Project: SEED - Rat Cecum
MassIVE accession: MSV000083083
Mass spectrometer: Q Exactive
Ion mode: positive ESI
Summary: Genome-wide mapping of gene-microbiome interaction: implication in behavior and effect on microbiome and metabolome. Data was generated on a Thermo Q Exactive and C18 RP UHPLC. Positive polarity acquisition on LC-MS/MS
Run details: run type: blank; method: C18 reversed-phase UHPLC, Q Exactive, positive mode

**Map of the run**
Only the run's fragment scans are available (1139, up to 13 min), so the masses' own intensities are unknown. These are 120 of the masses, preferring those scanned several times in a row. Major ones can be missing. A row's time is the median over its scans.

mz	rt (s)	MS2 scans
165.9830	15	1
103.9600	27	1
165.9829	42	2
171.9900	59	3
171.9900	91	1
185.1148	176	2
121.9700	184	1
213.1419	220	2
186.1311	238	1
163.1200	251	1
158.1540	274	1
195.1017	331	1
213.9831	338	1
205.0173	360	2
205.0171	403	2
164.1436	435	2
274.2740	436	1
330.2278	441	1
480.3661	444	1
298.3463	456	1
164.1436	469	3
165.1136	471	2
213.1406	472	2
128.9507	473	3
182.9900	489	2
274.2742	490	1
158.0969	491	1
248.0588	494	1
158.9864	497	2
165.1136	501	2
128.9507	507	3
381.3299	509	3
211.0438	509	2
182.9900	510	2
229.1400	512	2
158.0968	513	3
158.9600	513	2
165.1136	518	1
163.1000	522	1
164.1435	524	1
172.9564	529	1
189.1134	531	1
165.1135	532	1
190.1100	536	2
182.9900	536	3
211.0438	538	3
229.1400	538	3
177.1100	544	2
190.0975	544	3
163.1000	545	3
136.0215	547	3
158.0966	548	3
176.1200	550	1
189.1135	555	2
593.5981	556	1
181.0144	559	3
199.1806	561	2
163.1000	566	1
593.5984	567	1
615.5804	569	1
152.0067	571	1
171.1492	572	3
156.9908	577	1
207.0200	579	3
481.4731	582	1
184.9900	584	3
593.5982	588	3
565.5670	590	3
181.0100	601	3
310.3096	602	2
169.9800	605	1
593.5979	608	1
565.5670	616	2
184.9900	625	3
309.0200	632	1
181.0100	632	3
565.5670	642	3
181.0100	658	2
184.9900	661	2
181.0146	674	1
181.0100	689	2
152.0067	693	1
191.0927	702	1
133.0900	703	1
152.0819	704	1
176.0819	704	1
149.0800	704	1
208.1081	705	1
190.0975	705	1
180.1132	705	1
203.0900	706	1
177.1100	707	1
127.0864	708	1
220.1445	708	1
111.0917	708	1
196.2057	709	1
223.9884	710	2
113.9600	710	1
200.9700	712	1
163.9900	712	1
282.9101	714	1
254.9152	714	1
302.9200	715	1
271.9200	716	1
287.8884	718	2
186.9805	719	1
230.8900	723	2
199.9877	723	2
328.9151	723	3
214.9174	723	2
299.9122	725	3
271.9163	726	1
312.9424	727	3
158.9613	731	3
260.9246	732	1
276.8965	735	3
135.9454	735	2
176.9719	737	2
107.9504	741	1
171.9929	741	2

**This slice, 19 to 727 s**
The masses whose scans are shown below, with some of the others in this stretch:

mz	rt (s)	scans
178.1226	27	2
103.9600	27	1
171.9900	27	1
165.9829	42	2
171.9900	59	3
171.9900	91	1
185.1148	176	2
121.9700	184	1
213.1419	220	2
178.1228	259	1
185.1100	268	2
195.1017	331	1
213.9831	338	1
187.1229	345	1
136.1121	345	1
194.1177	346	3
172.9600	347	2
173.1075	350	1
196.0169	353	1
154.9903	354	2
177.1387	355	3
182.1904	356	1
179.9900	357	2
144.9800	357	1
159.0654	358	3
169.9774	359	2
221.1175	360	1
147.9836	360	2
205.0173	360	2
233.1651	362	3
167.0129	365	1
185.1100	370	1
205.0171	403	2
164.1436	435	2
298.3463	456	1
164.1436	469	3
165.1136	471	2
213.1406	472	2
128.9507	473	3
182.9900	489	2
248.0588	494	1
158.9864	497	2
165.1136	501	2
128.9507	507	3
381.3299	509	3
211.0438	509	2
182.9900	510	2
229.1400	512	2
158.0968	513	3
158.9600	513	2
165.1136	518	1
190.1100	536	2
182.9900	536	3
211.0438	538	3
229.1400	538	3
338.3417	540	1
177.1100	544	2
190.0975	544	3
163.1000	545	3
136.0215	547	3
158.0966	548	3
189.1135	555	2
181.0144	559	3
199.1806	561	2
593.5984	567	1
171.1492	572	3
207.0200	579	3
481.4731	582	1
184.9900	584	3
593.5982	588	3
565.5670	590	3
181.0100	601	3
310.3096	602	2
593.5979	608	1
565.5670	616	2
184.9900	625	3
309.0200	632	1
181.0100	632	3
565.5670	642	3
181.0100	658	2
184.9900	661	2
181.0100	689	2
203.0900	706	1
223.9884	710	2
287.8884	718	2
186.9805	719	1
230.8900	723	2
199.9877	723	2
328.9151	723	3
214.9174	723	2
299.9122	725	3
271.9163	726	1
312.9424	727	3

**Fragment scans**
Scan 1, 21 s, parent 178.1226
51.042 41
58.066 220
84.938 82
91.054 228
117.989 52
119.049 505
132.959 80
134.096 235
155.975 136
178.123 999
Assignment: Likely formula C11H16NO ([M]+, ion C11H16NO+).
Peak assignments:
  m/z 58.066 C3H8N+
  m/z 91.054 C7H7+
  m/z 119.049 C8H7O+
  m/z 134.096 C9H12N+
  m/z 178.123 precursor
Candidates for C11H16NO [M]+, with the chance of each:
  (2-formylphenyl)methyl-trimethylazanium, C[N+](C)(C)Cc1ccccc1C=O: 0.17
  trimethyl(phenacyl)azanium, C[N+](C)(C)CC(=O)c1ccccc1: 0.14
  (3-formylphenyl)methyl-trimethylazanium, C[N+](C)(C)Cc1cccc(C=O)c1: 0.12
  (4-formylphenyl)methyl-trimethylazanium, C[N+](C)(C)Cc1ccc(C=O)cc1: 0.10
  other: 0.47

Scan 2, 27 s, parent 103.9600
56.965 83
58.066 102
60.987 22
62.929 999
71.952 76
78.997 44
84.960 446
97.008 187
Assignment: Likely inorganic or metal-containing ion.

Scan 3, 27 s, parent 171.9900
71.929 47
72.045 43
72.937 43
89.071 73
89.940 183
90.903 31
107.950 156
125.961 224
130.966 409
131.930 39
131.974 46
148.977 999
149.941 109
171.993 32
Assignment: Likely inorganic or metal-containing ion.

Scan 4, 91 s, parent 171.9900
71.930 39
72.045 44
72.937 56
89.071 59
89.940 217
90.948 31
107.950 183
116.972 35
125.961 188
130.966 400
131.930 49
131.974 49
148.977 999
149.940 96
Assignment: Likely inorganic or metal-containing ion.

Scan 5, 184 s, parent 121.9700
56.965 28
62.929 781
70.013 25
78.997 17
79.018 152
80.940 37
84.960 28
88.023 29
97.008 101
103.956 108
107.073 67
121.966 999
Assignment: Likely inorganic or metal-containing ion.

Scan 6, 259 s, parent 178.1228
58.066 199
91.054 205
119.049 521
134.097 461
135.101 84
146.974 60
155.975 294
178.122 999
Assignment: Likely formula C11H16NO ([M]+, ion C11H16NO+).
Peak assignments:
  m/z 58.066 C3H8N+
  m/z 91.054 C7H7+
  m/z 119.049 C8H7O+
  m/z 134.097 C9H12N+
  m/z 178.122 precursor
Candidates for C11H16NO [M]+, with the chance of each:
  (2-formylphenyl)methyl-trimethylazanium, C[N+](C)(C)Cc1ccccc1C=O: 0.17
  trimethyl(phenacyl)azanium, C[N+](C)(C)CC(=O)c1ccccc1: 0.14
  (3-formylphenyl)methyl-trimethylazanium, C[N+](C)(C)Cc1cccc(C=O)c1: 0.12
  (4-formylphenyl)methyl-trimethylazanium, C[N+](C)(C)Cc1ccc(C=O)cc1: 0.10
  other: 0.47

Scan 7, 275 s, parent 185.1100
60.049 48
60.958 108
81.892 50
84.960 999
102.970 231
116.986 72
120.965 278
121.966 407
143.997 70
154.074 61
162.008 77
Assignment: Likely inorganic or metal-containing ion.

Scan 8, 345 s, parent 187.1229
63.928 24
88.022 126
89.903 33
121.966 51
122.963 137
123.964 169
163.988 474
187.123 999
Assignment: Tentative composition C12H15N2+. A better scan would help confirm this.

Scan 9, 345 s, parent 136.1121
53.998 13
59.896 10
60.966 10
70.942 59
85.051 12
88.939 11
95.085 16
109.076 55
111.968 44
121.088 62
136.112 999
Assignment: Composition C9H14N+; not identified further.

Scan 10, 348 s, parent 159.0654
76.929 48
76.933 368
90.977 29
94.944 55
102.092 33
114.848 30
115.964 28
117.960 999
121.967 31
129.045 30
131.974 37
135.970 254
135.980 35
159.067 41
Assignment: Likely inorganic or metal-containing ion.

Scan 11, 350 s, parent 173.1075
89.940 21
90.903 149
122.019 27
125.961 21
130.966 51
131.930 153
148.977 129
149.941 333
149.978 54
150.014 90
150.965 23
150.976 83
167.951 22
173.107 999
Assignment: Likely inorganic or metal-containing ion.

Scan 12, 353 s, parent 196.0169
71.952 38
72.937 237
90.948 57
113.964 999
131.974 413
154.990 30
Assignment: Likely inorganic or metal-containing ion.

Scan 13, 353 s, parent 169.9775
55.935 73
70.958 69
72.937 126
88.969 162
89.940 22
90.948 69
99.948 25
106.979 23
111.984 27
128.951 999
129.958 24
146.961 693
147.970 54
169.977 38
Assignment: Likely inorganic or metal-containing ion.

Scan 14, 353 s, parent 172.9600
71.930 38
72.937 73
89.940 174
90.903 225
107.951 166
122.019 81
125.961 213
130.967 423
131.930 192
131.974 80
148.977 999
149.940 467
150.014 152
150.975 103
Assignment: Likely inorganic or metal-containing ion.

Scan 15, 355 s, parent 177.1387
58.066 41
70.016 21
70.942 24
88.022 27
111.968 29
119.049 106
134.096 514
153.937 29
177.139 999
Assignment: Likely formula C11H16N2 ([M+H]+, ion C11H17N2+).
Peak assignments:
  m/z 58.066 C3H8N+
  m/z 134.096 C9H12N+
  m/z 177.139 precursor
Candidates for C11H16N2 [M+H]+, with the chance of each:
  1-(3-Methylphenyl)piperazine, Cc1cccc(N2CCNCC2)c1: 0.20
  1-(4-methylphenyl)piperazine, Cc1ccc(N2CCNCC2)cc1: 0.05
  Ortho-Methylphenylpiperazine, Cc1ccccc1N1CCNCC1: 0.03
  1-methyl-3-phenylpiperazine, CN1CCNC(c2ccccc2)C1: 0.03
  other: 0.69

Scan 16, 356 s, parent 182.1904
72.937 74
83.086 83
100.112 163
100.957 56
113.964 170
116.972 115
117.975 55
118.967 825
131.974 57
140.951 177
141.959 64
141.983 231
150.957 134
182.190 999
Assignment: Composition C12H24N+; not identified further. Much of the strong signal is not assigned to this ion.

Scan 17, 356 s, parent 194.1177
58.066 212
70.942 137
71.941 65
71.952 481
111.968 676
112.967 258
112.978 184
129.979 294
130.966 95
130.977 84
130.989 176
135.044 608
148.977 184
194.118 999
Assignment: Likely formula C11H16NO2 ([M]+, ion C11H16NO2+). Much of the strong signal is not assigned to this ion.

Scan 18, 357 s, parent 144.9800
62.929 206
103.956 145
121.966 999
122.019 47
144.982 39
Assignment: Likely inorganic or metal-containing ion. A better scan would help confirm this.

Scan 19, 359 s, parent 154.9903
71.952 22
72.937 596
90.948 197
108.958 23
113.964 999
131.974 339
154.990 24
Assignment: Likely inorganic or metal-containing ion.

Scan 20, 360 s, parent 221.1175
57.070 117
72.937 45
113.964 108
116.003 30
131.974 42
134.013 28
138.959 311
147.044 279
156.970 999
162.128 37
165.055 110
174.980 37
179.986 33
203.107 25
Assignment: Likely formula C13H16O3 ([M+H]+, ion C13H17O3+). Much of the strong signal is not assigned to this ion.

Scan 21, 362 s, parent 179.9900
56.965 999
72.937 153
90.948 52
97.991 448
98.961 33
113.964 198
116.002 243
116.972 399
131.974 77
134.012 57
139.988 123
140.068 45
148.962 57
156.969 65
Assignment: Likely inorganic or metal-containing ion.

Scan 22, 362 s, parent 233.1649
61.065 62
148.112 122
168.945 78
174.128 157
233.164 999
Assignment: Tentative composition C14H21N2O+.
Peak assignments:
  m/z 61.065 C3H9O+
  m/z 148.112 C10H14N+
  m/z 174.128 C12H16N+
  m/z 233.164 precursor

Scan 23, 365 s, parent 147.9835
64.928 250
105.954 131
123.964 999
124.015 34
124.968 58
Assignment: Likely inorganic or metal-containing ion.

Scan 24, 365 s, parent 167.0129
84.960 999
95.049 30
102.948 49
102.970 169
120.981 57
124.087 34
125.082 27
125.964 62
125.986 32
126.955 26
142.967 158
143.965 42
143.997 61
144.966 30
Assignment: Likely inorganic or metal-containing ion.

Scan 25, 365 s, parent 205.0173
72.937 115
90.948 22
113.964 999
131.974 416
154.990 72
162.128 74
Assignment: Likely inorganic or metal-containing ion.

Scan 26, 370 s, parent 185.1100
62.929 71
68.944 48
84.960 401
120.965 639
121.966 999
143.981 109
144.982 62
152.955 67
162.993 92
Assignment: Likely inorganic or metal-containing ion.

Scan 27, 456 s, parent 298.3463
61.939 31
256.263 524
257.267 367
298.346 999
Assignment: Tentative composition C20H44N+.

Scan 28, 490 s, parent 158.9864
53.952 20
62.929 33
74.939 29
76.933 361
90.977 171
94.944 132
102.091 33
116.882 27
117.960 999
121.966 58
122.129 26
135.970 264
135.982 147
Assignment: Likely inorganic or metal-containing ion.

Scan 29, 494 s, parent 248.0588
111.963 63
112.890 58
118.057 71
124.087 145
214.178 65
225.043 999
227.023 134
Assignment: Likely siloxane background ion.

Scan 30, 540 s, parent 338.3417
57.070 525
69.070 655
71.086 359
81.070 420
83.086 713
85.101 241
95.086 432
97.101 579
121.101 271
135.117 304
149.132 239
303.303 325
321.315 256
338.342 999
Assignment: Likely formula C22H43NO ([M+H]+, ion C22H44NO+). Likely class: Fatty Acyls.
Peak assignments:
  m/z 57.070 C4H9+
  m/z 69.070 C5H9+
  m/z 71.086 C5H11+
  m/z 81.070 C6H9+
  m/z 83.086 C6H11+
  m/z 85.101 C6H13+
  m/z 95.086 C7H11+
  m/z 97.101 C7H13+
  m/z 121.101 C9H13+
  m/z 135.117 C10H15+
  m/z 149.132 C11H17+
  m/z 303.303 C22H39+
  m/z 321.315 C22H41O+
  m/z 338.342 precursor

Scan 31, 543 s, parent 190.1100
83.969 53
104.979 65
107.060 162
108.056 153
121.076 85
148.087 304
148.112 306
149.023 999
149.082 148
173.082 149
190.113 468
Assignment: Formula: undetermined. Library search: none.

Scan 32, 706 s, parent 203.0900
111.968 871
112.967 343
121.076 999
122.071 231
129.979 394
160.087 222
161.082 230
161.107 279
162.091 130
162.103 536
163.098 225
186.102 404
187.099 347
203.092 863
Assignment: Formula: undetermined. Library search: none.

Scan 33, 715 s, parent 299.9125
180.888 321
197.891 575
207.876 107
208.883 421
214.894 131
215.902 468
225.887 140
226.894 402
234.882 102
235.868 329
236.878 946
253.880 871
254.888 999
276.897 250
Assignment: Likely inorganic or metal-containing ion.

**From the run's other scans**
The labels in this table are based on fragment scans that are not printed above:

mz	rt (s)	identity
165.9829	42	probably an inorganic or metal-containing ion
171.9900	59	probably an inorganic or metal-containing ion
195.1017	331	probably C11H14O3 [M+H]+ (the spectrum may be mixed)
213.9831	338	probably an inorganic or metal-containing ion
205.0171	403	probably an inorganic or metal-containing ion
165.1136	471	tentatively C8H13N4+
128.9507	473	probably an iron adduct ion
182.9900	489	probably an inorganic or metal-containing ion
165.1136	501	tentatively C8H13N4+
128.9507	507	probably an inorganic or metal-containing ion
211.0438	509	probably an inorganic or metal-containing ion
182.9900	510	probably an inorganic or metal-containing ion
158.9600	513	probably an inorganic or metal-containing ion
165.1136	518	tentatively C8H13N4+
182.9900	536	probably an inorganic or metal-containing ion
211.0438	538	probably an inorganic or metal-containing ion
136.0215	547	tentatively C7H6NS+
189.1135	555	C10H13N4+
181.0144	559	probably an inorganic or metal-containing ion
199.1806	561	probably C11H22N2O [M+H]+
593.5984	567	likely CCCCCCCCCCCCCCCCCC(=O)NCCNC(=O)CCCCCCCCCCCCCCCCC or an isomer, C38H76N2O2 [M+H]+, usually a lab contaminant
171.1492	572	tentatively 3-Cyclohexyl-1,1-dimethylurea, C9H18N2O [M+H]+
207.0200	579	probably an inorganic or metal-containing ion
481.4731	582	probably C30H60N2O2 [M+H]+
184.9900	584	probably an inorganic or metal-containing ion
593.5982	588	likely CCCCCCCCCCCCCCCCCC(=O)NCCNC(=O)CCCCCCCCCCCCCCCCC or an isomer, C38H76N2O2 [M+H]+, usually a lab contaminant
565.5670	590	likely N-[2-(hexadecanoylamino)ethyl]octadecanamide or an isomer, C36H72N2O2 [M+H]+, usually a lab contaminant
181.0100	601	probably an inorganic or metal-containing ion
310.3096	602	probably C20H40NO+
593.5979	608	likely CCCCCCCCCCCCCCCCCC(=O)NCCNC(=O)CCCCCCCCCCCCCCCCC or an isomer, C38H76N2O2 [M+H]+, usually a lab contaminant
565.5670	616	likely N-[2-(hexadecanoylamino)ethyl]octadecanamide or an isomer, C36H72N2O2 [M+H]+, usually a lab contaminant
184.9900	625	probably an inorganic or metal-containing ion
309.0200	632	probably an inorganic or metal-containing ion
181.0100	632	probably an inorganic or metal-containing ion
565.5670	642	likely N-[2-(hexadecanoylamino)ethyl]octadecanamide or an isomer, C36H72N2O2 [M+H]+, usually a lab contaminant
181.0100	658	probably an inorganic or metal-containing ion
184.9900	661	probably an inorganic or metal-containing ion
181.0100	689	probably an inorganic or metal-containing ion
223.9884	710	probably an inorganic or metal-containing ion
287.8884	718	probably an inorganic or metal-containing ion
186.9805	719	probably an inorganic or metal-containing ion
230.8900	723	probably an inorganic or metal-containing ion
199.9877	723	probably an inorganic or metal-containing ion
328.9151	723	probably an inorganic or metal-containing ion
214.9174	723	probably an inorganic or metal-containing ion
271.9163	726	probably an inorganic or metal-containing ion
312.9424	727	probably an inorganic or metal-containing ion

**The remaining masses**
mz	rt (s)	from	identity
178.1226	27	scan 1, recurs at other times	probably C11H16NO [M]+ (perhaps background, or a peak's tail)
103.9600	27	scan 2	probably an inorganic or metal-containing ion
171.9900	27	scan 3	probably an inorganic or metal-containing ion
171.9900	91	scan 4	probably an inorganic or metal-containing ion
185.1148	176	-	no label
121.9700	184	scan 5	probably an inorganic or metal-containing ion
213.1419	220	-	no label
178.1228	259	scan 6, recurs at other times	probably C11H16NO [M]+ (perhaps background, or a peak's tail)
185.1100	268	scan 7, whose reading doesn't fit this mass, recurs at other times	no label (perhaps background, or a peak's tail)
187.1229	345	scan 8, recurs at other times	tentatively C12H15N2+ (perhaps background, or a peak's tail)
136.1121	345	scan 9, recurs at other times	probably C9H14N+ (perhaps background, or a peak's tail)
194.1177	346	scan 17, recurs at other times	probably C11H16NO2 [M]+ (the spectrum may be mixed) (perhaps background, or a peak's tail)
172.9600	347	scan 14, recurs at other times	probably an inorganic or metal-containing ion (perhaps background, or a peak's tail)
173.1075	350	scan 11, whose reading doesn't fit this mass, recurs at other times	no label (perhaps background, or a peak's tail)
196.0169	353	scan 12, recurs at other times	probably an inorganic or metal-containing ion (perhaps background, or a peak's tail)
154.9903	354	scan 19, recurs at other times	probably an inorganic or metal-containing ion (perhaps background, or a peak's tail)
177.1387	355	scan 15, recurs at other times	probably C11H16N2 [M+H]+ (perhaps background, or a peak's tail)
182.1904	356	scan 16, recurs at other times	probably C12H24N+ (the spectrum may be mixed) (perhaps background, or a peak's tail)
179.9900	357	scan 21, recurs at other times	probably an inorganic or metal-containing ion (perhaps background, or a peak's tail)
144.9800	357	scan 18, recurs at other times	probably an inorganic or metal-containing ion (perhaps background, or a peak's tail)
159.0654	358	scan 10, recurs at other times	probably an inorganic or metal-containing ion (perhaps background, or a peak's tail)
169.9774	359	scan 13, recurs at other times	probably an inorganic or metal-containing ion (perhaps background, or a peak's tail)
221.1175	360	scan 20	probably C13H16O3 [M+H]+ (the spectrum may be mixed)
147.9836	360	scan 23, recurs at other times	probably an inorganic or metal-containing ion (perhaps background, or a peak's tail)
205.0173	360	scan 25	probably an inorganic or metal-containing ion
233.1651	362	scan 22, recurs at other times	tentatively C14H21N2O+ (perhaps background, or a peak's tail)
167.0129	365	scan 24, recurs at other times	probably an inorganic or metal-containing ion (perhaps background, or a peak's tail)
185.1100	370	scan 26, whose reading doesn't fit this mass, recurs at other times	no label (perhaps background, or a peak's tail)
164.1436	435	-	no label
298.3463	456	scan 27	tentatively C20H44N+
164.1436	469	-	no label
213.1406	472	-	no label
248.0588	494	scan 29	probably a siloxane background ion
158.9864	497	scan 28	probably an inorganic or metal-containing ion
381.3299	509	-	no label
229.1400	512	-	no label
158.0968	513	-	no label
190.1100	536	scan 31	no label
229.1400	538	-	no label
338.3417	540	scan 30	probably C22H43NO [M+H]+
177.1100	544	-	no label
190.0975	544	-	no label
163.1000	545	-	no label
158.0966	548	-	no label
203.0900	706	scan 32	no label
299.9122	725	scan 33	probably an inorganic or metal-containing ion